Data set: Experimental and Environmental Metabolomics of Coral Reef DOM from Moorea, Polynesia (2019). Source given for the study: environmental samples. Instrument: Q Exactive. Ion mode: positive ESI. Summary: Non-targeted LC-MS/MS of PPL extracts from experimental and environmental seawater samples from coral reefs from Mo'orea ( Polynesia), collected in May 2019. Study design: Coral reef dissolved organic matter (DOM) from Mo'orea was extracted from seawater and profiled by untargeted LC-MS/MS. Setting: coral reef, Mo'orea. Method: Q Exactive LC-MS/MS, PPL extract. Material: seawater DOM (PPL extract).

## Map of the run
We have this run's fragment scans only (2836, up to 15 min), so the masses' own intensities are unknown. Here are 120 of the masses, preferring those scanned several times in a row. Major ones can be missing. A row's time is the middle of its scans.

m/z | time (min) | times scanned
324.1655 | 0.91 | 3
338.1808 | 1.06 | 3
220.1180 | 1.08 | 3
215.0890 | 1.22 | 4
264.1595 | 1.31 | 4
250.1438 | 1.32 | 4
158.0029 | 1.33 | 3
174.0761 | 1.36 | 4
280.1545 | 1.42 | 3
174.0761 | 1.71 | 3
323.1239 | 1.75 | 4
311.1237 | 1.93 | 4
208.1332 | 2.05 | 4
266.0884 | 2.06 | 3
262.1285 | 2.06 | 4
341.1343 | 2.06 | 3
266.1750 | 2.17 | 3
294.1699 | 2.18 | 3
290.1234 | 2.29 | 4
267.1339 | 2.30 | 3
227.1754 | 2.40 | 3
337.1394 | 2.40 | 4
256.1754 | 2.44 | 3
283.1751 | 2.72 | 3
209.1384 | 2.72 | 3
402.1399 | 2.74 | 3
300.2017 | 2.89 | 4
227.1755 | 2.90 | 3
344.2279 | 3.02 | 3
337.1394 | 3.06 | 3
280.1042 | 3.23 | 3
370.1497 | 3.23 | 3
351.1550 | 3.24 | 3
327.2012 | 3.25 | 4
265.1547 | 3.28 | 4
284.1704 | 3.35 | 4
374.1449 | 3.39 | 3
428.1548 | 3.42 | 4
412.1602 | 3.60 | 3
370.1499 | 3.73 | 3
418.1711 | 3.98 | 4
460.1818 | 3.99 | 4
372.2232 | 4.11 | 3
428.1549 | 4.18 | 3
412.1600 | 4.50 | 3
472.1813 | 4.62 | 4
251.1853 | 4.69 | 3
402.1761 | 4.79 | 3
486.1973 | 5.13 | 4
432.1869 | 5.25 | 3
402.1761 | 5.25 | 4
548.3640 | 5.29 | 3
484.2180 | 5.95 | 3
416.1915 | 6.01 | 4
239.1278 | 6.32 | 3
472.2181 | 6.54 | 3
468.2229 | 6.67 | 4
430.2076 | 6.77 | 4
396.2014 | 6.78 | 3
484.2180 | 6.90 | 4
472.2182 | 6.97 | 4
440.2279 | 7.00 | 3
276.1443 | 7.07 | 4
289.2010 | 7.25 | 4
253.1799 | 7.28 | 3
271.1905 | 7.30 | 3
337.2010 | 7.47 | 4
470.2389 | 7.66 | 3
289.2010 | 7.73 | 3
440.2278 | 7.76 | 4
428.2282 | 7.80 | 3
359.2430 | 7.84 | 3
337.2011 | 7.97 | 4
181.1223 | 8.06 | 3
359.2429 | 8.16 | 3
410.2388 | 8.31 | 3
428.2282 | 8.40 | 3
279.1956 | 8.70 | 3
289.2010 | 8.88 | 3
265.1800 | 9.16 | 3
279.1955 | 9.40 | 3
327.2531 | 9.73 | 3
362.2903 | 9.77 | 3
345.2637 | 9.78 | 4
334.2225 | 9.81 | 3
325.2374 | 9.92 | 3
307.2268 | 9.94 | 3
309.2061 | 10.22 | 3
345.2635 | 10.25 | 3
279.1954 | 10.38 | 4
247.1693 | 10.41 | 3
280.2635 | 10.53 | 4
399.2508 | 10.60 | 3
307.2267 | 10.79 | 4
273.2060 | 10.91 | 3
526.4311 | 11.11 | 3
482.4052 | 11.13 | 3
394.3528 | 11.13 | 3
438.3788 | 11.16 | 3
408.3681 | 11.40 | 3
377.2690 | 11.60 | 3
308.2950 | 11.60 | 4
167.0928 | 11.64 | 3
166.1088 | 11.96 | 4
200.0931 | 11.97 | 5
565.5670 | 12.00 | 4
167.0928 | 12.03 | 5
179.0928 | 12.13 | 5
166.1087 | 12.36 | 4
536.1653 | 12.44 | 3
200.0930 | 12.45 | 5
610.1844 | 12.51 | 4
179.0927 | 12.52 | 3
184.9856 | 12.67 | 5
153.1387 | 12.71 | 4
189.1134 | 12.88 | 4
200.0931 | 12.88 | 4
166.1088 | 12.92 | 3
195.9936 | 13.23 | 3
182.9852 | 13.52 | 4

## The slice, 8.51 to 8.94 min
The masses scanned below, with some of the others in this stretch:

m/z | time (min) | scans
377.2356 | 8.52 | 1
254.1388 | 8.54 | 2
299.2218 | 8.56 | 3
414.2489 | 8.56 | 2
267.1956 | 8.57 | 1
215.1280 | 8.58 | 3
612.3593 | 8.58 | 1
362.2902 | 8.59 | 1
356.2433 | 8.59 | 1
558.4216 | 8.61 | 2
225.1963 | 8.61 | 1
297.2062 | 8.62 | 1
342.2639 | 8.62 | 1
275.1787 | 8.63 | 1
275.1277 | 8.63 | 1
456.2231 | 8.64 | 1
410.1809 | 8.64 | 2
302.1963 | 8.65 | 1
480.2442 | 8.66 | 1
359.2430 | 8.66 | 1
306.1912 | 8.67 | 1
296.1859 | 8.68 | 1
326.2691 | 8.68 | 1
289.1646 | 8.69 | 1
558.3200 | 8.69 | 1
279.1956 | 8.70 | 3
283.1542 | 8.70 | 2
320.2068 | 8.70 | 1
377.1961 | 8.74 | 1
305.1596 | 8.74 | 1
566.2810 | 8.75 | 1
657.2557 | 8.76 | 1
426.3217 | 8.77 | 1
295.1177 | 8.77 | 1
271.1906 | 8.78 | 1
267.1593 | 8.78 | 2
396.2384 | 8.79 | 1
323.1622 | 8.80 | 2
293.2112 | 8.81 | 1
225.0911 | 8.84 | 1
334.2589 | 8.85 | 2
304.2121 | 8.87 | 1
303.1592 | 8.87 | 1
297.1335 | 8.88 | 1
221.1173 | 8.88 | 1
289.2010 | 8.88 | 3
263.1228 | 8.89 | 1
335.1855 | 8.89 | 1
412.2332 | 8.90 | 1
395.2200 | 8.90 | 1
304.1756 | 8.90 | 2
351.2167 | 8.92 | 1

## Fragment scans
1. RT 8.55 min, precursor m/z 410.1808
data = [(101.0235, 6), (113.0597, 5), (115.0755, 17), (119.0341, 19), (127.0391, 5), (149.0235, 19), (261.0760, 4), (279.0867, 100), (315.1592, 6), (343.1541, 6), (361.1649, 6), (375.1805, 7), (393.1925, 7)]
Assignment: C20H28NO8+; most likely C20H24O8 as [M+NH4]+. No structure assigned.
Peaks:
  315.1592: C19H23O4+ (loss of CH5NO4)
  279.0867: C14H15O6+ (loss of C6H13NO2)
  261.0760: C14H13O5+ (loss of C6H15NO3)
  149.0235: C8H5O3+
  127.0391: C6H7O3+
  119.0341: C4H7O4+
  115.0755: C6H11O2+
  113.0597: C6H9O2+
  101.0235: C4H5O3+

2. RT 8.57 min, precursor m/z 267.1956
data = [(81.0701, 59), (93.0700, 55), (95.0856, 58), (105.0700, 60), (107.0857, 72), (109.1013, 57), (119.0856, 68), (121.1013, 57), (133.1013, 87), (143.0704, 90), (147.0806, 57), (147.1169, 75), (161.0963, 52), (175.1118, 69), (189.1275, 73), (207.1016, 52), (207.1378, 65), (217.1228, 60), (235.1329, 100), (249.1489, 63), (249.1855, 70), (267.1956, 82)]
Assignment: The ion is C16H27O3+.
Peaks:
  267.1956: precursor
  249.1855: C16H25O2+ (loss of H2O)
  207.1378: C13H19O2+ (loss of C3H8O)
  189.1275: C13H17O+
  147.1169: C11H15+ (loss of C5H12O3)
  143.0704: C7H11O3+ (loss of C9H16)
  133.1013: C10H13+ (loss of C6H14O3)
  121.1013: C9H13+ (loss of C7H14O3)
  119.0856: C9H11+ (loss of C7H16O3)
  109.1013: C8H13+ (loss of C8H14O3)
  107.0857: C8H11+ (loss of C8H16O3)
  105.0700: C8H9+ (loss of C8H18O3)
  95.0856: C7H11+ (loss of C9H16O3)
  93.0700: C7H9+ (loss of C9H18O3)
  81.0701: C6H9+ (loss of C10H18O3)

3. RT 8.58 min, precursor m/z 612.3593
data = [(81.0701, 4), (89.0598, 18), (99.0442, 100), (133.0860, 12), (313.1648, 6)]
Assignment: C28H54NO13+; most likely C28H50O13 as [M+NH4]+. No structure assigned. Likely class: Carboxylic acids and derivatives.
Peaks:
  313.1648: C16H25O6+
  133.0860: C6H13O3+
  99.0442: C5H7O2+
  89.0598: C4H9O2+
  81.0701: C6H9+

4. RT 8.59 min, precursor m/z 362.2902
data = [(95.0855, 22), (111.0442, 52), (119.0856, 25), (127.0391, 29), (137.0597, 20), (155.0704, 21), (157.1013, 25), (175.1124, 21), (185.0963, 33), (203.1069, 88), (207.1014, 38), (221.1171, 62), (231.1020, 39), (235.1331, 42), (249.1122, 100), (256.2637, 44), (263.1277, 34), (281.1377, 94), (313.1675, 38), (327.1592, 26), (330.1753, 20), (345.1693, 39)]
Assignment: Low-mass fragments fit 157.1013 C12H13+, 155.0704 C8H11O3+, 137.0597 C8H9O2+, 127.0391 C6H7O3+, 119.0856 C9H11+, 111.0442 C6H7O2+, 95.0855 C7H11+.

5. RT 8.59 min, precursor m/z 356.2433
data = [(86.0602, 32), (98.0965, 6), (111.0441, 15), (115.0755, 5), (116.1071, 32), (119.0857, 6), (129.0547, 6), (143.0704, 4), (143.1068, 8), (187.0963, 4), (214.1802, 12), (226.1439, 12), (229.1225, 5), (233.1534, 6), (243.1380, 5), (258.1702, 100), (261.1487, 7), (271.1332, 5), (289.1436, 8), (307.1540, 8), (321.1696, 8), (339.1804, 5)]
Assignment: The ion is C19H34NO5+.
Peaks:
  261.1487: C16H21O3+
  258.1702: C13H24NO4+ (loss of C6H10O)
  243.1380: C16H19O2+
  226.1439: C12H20NO3+ (loss of C7H14O2)
  214.1802: C12H24NO2+ (loss of C7H10O3)
  187.0963: C9H15O4+ (loss of C10H19NO)
  143.1068: C8H15O2+
  143.0704: C7H11O3+
  129.0547: C6H9O3+
  119.0857: C9H11+
  115.0755: C6H11O2+
  111.0441: C6H7O2+

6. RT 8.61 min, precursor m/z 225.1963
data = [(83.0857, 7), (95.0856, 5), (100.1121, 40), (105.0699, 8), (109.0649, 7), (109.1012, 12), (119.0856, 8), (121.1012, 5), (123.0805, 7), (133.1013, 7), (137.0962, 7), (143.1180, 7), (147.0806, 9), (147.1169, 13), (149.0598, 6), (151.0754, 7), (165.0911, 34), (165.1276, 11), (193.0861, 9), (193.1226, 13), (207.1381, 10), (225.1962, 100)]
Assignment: [M+H]+ of C13H24N2O; best candidate, uncertain: Dicyclohexylurea, O=C(NC1CCCCC1)NC1CCCCC1.
Structure candidates for C13H24N2O [M+H]+, most likely first:
  0.69 Dicyclohexylurea, O=C(NC1CCCCC1)NC1CCCCC1
  0.31 something else
Peaks:
  225.1962: precursor
  165.1276: C11H17O+ (loss of C2H8N2)
  147.1169: C11H15+
  143.1180: C7H15N2O+ (loss of C6H10)
  137.0962: C9H13O+ (loss of C4H12N2)
  133.1013: C10H13+
  123.0805: C8H11O+ (loss of C5H14N2)
  121.1012: C9H13+ (loss of C4H12N2O)
  119.0856: C9H11+
  109.1012: C8H13+ (loss of C5H12N2O)
  109.0649: C7H9O+ (loss of C6H16N2)
  105.0699: C8H9+
  100.1121: C6H14N+ (loss of C7H11NO)
  95.0856: C7H11+ (loss of C6H14N2O)
  83.0857: C6H11+ (loss of C7H14N2O)

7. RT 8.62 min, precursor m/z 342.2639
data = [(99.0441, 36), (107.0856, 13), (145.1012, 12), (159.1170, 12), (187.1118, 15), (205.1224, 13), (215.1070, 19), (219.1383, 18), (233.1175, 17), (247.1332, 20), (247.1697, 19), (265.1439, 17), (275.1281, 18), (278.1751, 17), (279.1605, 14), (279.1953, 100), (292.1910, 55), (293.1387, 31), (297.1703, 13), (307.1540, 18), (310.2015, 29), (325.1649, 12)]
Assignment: Best ion formula, uncertain: C19H36NO4+.

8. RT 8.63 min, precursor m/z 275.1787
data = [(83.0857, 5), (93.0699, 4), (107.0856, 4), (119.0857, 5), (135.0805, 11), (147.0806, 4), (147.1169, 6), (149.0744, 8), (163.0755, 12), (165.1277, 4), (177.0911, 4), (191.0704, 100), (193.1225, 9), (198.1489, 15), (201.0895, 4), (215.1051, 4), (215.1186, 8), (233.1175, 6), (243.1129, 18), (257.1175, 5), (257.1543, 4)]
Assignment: Low-mass fragments fit 147.1169 C11H15+, 119.0857 C9H11+, 83.0857 C6H11+.

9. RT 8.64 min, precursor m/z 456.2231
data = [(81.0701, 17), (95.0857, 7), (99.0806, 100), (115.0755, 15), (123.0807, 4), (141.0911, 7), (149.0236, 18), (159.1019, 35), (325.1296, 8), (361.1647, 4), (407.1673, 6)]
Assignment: C22H34NO9+; most likely C22H30O9 as [M+NH4]+. No structure assigned.
Peaks:
  361.1647: C20H25O6+
  159.1019: C8H15O3+
  149.0236: C8H5O3+
  141.0911: C8H13O2+
  123.0807: C8H11O+
  115.0755: C6H11O2+
  99.0806: C6H11O+
  95.0857: C7H11+
  81.0701: C6H9+

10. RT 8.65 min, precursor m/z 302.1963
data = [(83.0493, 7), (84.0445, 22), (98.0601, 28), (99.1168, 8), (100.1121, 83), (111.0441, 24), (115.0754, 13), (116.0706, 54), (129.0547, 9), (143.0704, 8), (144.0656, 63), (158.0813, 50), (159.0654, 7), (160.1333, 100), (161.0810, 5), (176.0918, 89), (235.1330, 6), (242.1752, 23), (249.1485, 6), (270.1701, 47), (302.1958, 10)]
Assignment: The ion is C15H28NO5+.
Peaks:
  302.1958: precursor
  270.1701: C14H24NO4+ (loss of CH4O)
  249.1485: C15H21O3+ (loss of 2 H2O + NH3)
  242.1752: C13H24NO3+ (loss of C2H4O2)
  235.1330: C14H19O3+
  176.0918: C7H14NO4+ (loss of C8H14O)
  161.0810: C7H13O4+ (loss of C8H15NO)
  160.1333: C8H18NO2+ (loss of C7H10O3)
  159.0654: C7H11O4+ (loss of C8H17NO)
  158.0813: C7H12NO3+ (loss of C8H16O2)
  144.0656: C6H10NO3+ (loss of C9H18O2)
  143.0704: C7H11O3+ (loss of C8H17NO2)
  129.0547: C6H9O3+ (loss of C9H19NO2)
  116.0706: C5H10NO2+ (loss of C10H18O3)
  115.0754: C6H11O2+ (loss of C9H17NO3)
  111.0441: C6H7O2+ (loss of C9H21NO3)
  100.1121: C6H14N+
  99.1168: C7H15+
  98.0601: C5H8NO+
  84.0445: C4H6NO+
  83.0493: C5H7O+

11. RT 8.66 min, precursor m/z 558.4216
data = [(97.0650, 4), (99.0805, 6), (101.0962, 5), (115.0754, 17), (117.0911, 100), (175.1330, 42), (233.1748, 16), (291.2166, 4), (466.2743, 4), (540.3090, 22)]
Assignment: [M+NH4]+ of C27H56O10; probably PPG (9), CC(O)COC(C)COC(C)COC(C)COC(C)COC(C)COC(C)COC(C)COC(C)CO or a near isomer. Likely class: Organooxygen compounds.
Structure candidates for C27H56O10 [M+NH4]+, most likely first:
  0.37 PPG (9), CC(O)COC(C)COC(C)COC(C)COC(C)COC(C)COC(C)COC(C)COC(C)CO
  0.63 something else
Peaks:
  291.2166: C15H31O5+
  233.1748: C12H25O4+
  175.1330: C9H19O3+
  117.0911: C6H13O2+
  115.0754: C6H11O2+
  101.0962: C6H13O+
  99.0805: C6H11O+
  97.0650: C6H9O+

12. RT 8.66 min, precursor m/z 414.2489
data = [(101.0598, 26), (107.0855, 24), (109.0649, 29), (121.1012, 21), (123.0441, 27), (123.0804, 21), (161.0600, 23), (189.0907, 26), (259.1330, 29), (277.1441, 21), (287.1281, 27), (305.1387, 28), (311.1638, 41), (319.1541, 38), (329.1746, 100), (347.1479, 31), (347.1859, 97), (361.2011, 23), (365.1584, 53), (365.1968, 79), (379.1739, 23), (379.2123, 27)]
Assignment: C21H36NO7+; most likely C21H32O7 as [M+NH4]+. No structure assigned.
Peaks:
  379.2123: C21H31O6+ (loss of H2O + NH3)
  365.1968: C20H29O6+
  361.2011: C21H29O5+ (loss of 2 H2O + NH3)
  347.1859: C20H27O5+
  329.1746: C20H25O4+
  319.1541: C18H23O5+
  311.1638: C20H23O3+
  189.0907: C12H13O2+
  161.0600: C10H9O2+
  123.0804: C8H11O+
  123.0441: C7H7O2+
  121.1012: C9H13+
  109.0649: C7H9O+
  107.0855: C8H11+
  101.0598: C5H9O2+

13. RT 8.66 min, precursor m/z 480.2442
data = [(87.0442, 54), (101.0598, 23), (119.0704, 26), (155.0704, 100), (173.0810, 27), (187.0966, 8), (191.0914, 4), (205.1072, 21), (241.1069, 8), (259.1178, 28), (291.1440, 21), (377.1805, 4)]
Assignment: C21H38NO11+; most likely C21H34O11 as [M+NH4]+. No structure assigned. Likely class: Carboxylic acids and derivatives.
Structure candidates for C21H34O11 [M+NH4]+, most likely first:
  0.18 COC(=O)CC(C)OC(=O)CC(C)OC(=O)CC(C)OC(=O)CC(C)OC(=O)CC(C)O (in silico)
  0.82 something else
Peaks:
  377.1805: C17H29O9+ (loss of C4H9NO2)
  291.1440: C13H23O7+ (loss of C8H15NO4)
  259.1178: C12H19O6+
  241.1069: C12H17O5+
  205.1072: C9H17O5+
  191.0914: C8H15O5+
  187.0966: C9H15O4+
  173.0810: C8H13O4+
  155.0704: C8H11O3+
  119.0704: C5H11O3+
  101.0598: C5H9O2+
  87.0442: C4H7O2+

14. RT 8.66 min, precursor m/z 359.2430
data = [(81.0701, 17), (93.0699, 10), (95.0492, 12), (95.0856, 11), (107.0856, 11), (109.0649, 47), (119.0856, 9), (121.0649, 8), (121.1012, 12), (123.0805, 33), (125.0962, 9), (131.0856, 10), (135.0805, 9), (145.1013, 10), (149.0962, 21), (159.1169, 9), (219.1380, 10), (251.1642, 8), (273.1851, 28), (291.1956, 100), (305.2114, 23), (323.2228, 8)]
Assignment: C19H35O6+; most likely C19H34O6 as [M+H]+. No structure assigned. Likely class: Fatty Acyls.
Peaks:
  323.2228: C19H31O4+ (loss of 2 H2O)
  305.2114: C19H29O3+ (loss of 3 H2O)
  291.1956: C18H27O3+
  273.1851: C18H25O2+
  159.1169: C12H15+
  149.0962: C10H13O+
  145.1013: C11H13+
  135.0805: C9H11O+
  131.0856: C10H11+
  125.0962: C8H13O+
  123.0805: C8H11O+
  121.1012: C9H13+
  121.0649: C8H9O+
  119.0856: C9H11+
  109.0649: C7H9O+
  107.0856: C8H11+
  95.0856: C7H11+
  95.0492: C6H7O+
  93.0699: C7H9+
  81.0701: C6H9+

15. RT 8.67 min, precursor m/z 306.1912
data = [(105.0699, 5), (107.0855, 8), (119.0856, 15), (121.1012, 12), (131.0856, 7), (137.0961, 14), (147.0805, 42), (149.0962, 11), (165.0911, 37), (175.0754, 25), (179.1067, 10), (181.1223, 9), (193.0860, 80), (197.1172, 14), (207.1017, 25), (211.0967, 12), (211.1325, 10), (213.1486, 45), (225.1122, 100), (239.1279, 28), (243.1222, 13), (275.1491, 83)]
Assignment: The ion is C14H28NO6+. Likely class: Fatty Acyls.
Peaks:
  275.1491: C13H23O6+ (loss of CH5N)
  243.1222: C12H19O5+
  239.1279: C13H19O4+
  225.1122: C12H17O4+
  213.1486: C12H21O3+ (loss of C2H7NO3)
  211.1325: C12H19O3+
  211.0967: C11H15O4+
  207.1017: C12H15O3+
  197.1172: C11H17O3+
  193.0860: C11H13O3+
  181.1223: C11H17O2+
  179.1067: C11H15O2+
  175.0754: C11H11O2+
  165.0911: C10H13O2+
  149.0962: C10H13O+
  147.0805: C10H11O+
  137.0961: C9H13O+
  131.0856: C10H11+
  121.1012: C9H13+
  119.0856: C9H11+
  107.0855: C8H11+
  105.0699: C8H9+

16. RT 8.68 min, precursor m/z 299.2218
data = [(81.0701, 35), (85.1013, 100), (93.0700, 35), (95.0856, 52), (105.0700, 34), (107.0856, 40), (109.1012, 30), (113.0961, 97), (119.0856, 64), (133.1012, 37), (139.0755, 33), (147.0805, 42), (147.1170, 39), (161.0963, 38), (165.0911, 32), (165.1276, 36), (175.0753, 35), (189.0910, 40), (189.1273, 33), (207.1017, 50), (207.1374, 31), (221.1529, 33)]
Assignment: C17H31O4+; most likely C17H30O4 as [M+H]+. No structure assigned.
Peaks:
  221.1529: C14H21O2+
  165.1276: C11H17O+ (loss of C6H14O3)
  161.0963: C11H13O+
  147.1170: C11H15+
  147.0805: C10H11O+
  139.0755: C8H11O2+ (loss of C9H20O2)
  133.1012: C10H13+
  119.0856: C9H11+
  113.0961: C7H13O+ (loss of C10H18O3)
  109.1012: C8H13+ (loss of C9H18O4)
  107.0856: C8H11+ (loss of C9H20O4)
  105.0700: C8H9+
  95.0856: C7H11+
  93.0700: C7H9+
  85.1013: C6H13+
  81.0701: C6H9+

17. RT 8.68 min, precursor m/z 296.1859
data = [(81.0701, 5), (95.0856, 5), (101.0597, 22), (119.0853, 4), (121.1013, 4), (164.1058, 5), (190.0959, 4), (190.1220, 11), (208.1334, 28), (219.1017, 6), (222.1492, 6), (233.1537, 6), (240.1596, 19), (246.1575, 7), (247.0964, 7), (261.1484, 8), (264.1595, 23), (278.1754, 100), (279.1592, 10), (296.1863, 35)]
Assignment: The ion is C16H26NO4+.
Peaks:
  296.1863: precursor
  279.1592: C16H23O4+ (loss of NH3)
  278.1754: C16H24NO3+ (loss of H2O)
  264.1595: C15H22NO3+ (loss of CH4O)
  261.1484: C16H21O3+ (loss of H2O + NH3)
  240.1596: C13H22NO3+ (loss of C3H4O)
  233.1537: C15H21O2+ (loss of CH5NO2)
  222.1492: C13H20NO2+ (loss of C3H6O2)
  219.1017: C13H15O3+
  208.1334: C12H18NO2+ (loss of C4H8O2)
  190.1220: C12H16NO+ (loss of C4H10O3)
  121.1013: C9H13+ (loss of C7H13NO4)
  119.0853: C9H11+ (loss of C7H15NO4)
  101.0597: C5H9O2+ (loss of C11H17NO2)
  95.0856: C7H11+
  81.0701: C6H9+

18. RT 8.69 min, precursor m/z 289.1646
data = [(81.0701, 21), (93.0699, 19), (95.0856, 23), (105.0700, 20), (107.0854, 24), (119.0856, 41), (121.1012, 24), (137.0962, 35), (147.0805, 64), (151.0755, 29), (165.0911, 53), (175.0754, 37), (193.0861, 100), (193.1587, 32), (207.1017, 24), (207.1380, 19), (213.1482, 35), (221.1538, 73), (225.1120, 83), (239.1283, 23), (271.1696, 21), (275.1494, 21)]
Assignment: [M+H]+ of C14H24O6; a weak lead is trimethyl octane-1,1,8-tricarboxylate, COC(=O)CCCCCCCC(C(=O)OC)C(=O)OC or something close to it. Likely class: Fatty Acyls.
Structure candidates for C14H24O6 [M+H]+, most likely first:
  0.12 trimethyl octane-1,1,8-tricarboxylate, COC(=O)CCCCCCCC(C(=O)OC)C(=O)OC
  0.88 something else
Peaks:
  275.1494: C13H23O6+ (loss of CH2)
  239.1283: C13H19O4+
  225.1120: C12H17O4+
  213.1482: C12H21O3+ (loss of C2H4O3)
  207.1380: C13H19O2+
  207.1017: C12H15O3+
  193.1587: C13H21O+ (loss of CH4O5)
  193.0861: C11H13O3+
  175.0754: C11H11O2+
  151.0755: C9H11O2+
  147.0805: C10H11O+
  137.0962: C9H13O+ (loss of C5H12O5)
  121.1012: C9H13+ (loss of C5H12O6)
  119.0856: C9H11+
  107.0854: C8H11+ (loss of C6H14O6)
  105.0700: C8H9+
  95.0856: C7H11+ (loss of C7H14O6)
  93.0699: C7H9+ (loss of C7H16O6)
  81.0701: C6H9+

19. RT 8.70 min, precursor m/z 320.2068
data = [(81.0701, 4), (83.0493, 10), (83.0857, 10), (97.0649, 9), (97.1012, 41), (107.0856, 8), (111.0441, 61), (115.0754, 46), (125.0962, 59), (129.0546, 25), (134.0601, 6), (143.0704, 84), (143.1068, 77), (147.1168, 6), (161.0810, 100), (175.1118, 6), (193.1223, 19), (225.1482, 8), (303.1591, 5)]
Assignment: C15H30NO6+; most likely C15H26O6 as [M+NH4]+. No structure assigned.
Peaks:
  225.1482: C13H21O3+
  193.1223: C12H17O2+
  175.1118: C12H15O+
  161.0810: C7H13O4+ (loss of C8H17NO2)
  147.1168: C11H15+
  143.1068: C8H15O2+ (loss of C7H15NO4)
  143.0704: C7H11O3+ (loss of C8H19NO3)
  129.0546: C6H9O3+ (loss of C9H21NO3)
  125.0962: C8H13O+ (loss of C7H17NO5)
  115.0754: C6H11O2+
  111.0441: C6H7O2+
  107.0856: C8H11+
  97.1012: C7H13+
  97.0649: C6H9O+
  83.0857: C6H11+
  83.0493: C5H7O+
  81.0701: C6H9+

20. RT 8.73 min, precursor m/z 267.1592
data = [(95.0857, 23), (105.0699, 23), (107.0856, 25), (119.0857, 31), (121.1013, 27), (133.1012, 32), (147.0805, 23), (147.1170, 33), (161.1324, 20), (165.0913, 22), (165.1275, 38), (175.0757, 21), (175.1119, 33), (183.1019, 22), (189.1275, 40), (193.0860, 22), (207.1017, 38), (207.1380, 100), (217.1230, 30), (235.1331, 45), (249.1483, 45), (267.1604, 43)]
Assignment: Comes out with scan 19, and the two masses fit one molecule, C15H26O6, as [M+NH4]+ there and [M+H-2H2O]+ here. The ion is then C15H23O4+.
Peaks:
  267.1604: precursor
  249.1483: C15H21O3+ (loss of H2O)
  235.1331: C14H19O3+ (loss of CH4O)
  217.1230: C14H17O2+
  207.1380: C13H19O2+ (loss of C2H4O2)
  207.1017: C12H15O3+ (loss of C3H8O)
  193.0860: C11H13O3+ (loss of C4H10O)
  189.1275: C13H17O+ (loss of C2H6O3)
  183.1019: C10H15O3+ (loss of C5H8O)
  175.1119: C12H15O+ (loss of C3H8O3)
  165.1275: C11H17O+ (loss of C4H6O3)
  165.0913: C10H13O2+ (loss of C5H10O2)
  161.1324: C12H17+ (loss of C3H6O4)
  147.1170: C11H15+ (loss of C4H8O4)
  147.0805: C10H11O+ (loss of C5H12O3)
  133.1012: C10H13+ (loss of C5H10O4)
  121.1013: C9H13+ (loss of C6H10O4)
  119.0857: C9H11+ (loss of C6H12O4)
  107.0856: C8H11+ (loss of C7H12O4)
  105.0699: C8H9+ (loss of C7H14O4)
  95.0857: C7H11+ (loss of C8H12O4)

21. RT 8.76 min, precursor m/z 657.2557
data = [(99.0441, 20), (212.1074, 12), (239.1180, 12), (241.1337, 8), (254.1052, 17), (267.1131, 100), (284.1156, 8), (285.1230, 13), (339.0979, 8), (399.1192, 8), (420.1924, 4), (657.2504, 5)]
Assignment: Best ion formula, uncertain: C35H37N4O9+. Likely class: Tetrapyrroles and derivatives.
Peaks:
  657.2504: precursor
  420.1924: C24H26N3O4+
  399.1192: C20H19N2O7+
  339.0979: C18H15N2O5+
  285.1230: C16H17N2O3+
  267.1131: C16H15N2O2+
  254.1052: C15H14N2O2+•
  241.1337: C15H17N2O+
  239.1180: C15H15N2O+
  212.1074: C14H14NO+
  99.0441: C5H7O2+

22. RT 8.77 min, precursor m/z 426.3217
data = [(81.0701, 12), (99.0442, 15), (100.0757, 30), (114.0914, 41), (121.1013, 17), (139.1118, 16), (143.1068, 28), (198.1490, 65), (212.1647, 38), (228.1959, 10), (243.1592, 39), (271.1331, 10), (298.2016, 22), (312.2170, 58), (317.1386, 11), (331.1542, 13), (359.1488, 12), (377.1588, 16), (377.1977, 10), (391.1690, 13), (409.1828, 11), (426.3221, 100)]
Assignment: Best ion formula, uncertain: C24H44NO5+.
Peaks:
  426.3221: precursor
  312.2170: C17H30NO4+ (loss of C7H14O)
  298.2016: C16H28NO4+ (loss of C8H16O)
  243.1592: C13H23O4+ (loss of C11H21NO)
  228.1959: C13H26NO2+ (loss of C11H18O3)
  212.1647: C12H22NO2+
  198.1490: C11H20NO2+
  143.1068: C8H15O2+
  139.1118: C9H15O+
  121.1013: C9H13+
  114.0914: C6H12NO+
  100.0757: C5H10NO+
  99.0442: C5H7O2+
  81.0701: C6H9+

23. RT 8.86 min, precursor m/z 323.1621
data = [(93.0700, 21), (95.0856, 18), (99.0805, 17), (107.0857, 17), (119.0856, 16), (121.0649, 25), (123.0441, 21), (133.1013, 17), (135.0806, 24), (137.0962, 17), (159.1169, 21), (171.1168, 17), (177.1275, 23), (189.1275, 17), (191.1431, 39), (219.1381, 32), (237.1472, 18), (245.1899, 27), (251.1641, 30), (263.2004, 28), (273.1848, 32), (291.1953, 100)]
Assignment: Best ion formula, uncertain: C19H24NaO3+. This ion alone may not settle the call.
Peaks:
  251.1641: C15H23O3+ (loss of C4HNa)
  219.1381: C14H19O2+ (loss of C5H5NaO)
  191.1431: C13H19O+ (loss of C6H5NaO2)
  189.1275: C13H17O+ (loss of C6H7NaO2)
  177.1275: C12H17O+ (loss of C7H7NaO2)
  171.1168: C13H15+ (loss of C6H9NaO3)
  159.1169: C12H15+ (loss of C7H9NaO3)
  137.0962: C9H13O+ (loss of C10H11NaO2)
  135.0806: C9H11O+ (loss of C10H13NaO2)
  133.1013: C10H13+ (loss of C9H11NaO3)
  123.0441: C7H7O2+
  121.0649: C8H9O+
  119.0856: C9H11+
  107.0857: C8H11+
  99.0805: C6H11O+
  95.0856: C7H11+
  93.0700: C7H9+

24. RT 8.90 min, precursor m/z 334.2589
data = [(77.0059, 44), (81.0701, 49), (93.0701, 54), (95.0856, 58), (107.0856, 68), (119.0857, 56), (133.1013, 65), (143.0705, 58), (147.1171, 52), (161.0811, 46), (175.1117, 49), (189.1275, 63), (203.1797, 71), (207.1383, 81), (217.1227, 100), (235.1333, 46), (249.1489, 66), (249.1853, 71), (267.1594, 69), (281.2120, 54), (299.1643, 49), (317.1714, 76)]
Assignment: Best ion formula, uncertain: C17H36NO5+. The call may need more than this one scan.
Peaks:
  281.2120: C17H29O3+ (loss of 2 H2O + NH3)
  249.1853: C16H25O2+
  203.1797: C15H23+
  175.1117: C12H15O+
  161.0811: C7H13O4+ (loss of C10H23NO)
  147.1171: C11H15+
  143.0705: C7H11O3+
  133.1013: C10H13+
  119.0857: C9H11+
  107.0856: C8H11+
  95.0856: C7H11+
  93.0701: C7H9+
  81.0701: C6H9+

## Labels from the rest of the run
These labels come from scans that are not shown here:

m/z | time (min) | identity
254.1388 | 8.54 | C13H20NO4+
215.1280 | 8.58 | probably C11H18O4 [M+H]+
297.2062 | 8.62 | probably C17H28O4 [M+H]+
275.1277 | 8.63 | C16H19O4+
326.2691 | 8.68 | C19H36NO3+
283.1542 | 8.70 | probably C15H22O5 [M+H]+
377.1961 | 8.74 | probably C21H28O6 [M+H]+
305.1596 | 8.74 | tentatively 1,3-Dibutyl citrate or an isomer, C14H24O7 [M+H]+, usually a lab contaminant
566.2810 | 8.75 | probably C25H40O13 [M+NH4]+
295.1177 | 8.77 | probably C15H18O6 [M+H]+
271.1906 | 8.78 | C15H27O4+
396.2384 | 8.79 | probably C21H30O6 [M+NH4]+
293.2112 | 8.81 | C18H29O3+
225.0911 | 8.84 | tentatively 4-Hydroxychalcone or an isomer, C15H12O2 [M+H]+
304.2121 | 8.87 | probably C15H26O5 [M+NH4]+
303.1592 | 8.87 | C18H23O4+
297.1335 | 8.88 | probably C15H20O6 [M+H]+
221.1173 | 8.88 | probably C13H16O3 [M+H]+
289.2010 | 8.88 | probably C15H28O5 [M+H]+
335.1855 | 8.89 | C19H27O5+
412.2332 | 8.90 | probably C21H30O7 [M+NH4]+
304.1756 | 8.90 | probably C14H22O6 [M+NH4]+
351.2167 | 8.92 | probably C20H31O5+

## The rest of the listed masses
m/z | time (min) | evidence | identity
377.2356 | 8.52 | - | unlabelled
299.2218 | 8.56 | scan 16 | probably C17H30O4 [M+H]+
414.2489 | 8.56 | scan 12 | probably C21H32O7 [M+NH4]+
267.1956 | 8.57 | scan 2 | C16H27O3+
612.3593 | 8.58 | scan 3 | probably C28H50O13 [M+NH4]+
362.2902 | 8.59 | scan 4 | unlabelled
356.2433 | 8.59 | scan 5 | C19H34NO5+
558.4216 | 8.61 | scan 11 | likely PPG (9) or an isomer, C27H56O10 [M+NH4]+, usually a lab contaminant
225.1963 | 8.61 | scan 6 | tentatively Dicyclohexylurea, C13H24N2O [M+H]+, usually a lab contaminant
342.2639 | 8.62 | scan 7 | tentatively C19H36NO4+
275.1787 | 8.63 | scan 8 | unlabelled
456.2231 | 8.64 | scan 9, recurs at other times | probably C22H30O9 [M+NH4]+ (perhaps background, or a peak's tail)
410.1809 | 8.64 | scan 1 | probably C20H24O8 [M+NH4]+
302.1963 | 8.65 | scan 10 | C15H28NO5+
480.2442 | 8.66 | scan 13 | probably C21H34O11 [M+NH4]+
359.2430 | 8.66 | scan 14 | probably C19H34O6 [M+H]+
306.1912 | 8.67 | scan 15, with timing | probably [M+NH4]+ of the molecule that gives 289.1646 (tentatively trimethyl octane-1,1,8-tricarboxylate or an isomer), usually a lab contaminant
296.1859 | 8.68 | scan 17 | C16H26NO4+
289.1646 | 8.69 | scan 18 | tentatively trimethyl octane-1,1,8-tricarboxylate or an isomer, C14H24O6 [M+H]+, usually a lab contaminant
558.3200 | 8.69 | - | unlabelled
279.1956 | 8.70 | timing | probably [M+H-H2O]+ of the molecule that gives 297.2062 (C17H28O4)
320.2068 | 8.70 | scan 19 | probably C15H26O6 [M+NH4]+
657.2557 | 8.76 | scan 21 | tentatively C35H37N4O9+
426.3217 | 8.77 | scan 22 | tentatively C24H44NO5+
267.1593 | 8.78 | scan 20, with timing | probably [M+H-2H2O]+ of the molecule that gives 320.2068 (C15H26O6)
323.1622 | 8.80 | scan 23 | tentatively C19H24NaO3+
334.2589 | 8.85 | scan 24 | tentatively C17H36NO5+
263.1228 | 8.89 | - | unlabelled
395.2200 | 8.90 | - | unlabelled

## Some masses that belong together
- At 8.62 min, 2 masses probably come from one molecule, C17H28O4: 297.2062 [M+H]+ and 279.1956 [M+H-H2O]+.
- At 8.69 min, 2 masses probably come from one molecule, tentatively trimethyl octane-1,1,8-tricarboxylate or an isomer (C14H24O6), usually a lab contaminant: 289.1646 [M+H]+ and 306.1912 [M+NH4]+.
- At 8.70 min, 2 masses probably come from one molecule, C15H26O6: 320.2068 [M+NH4]+ and 267.1593 [M+H-2H2O]+.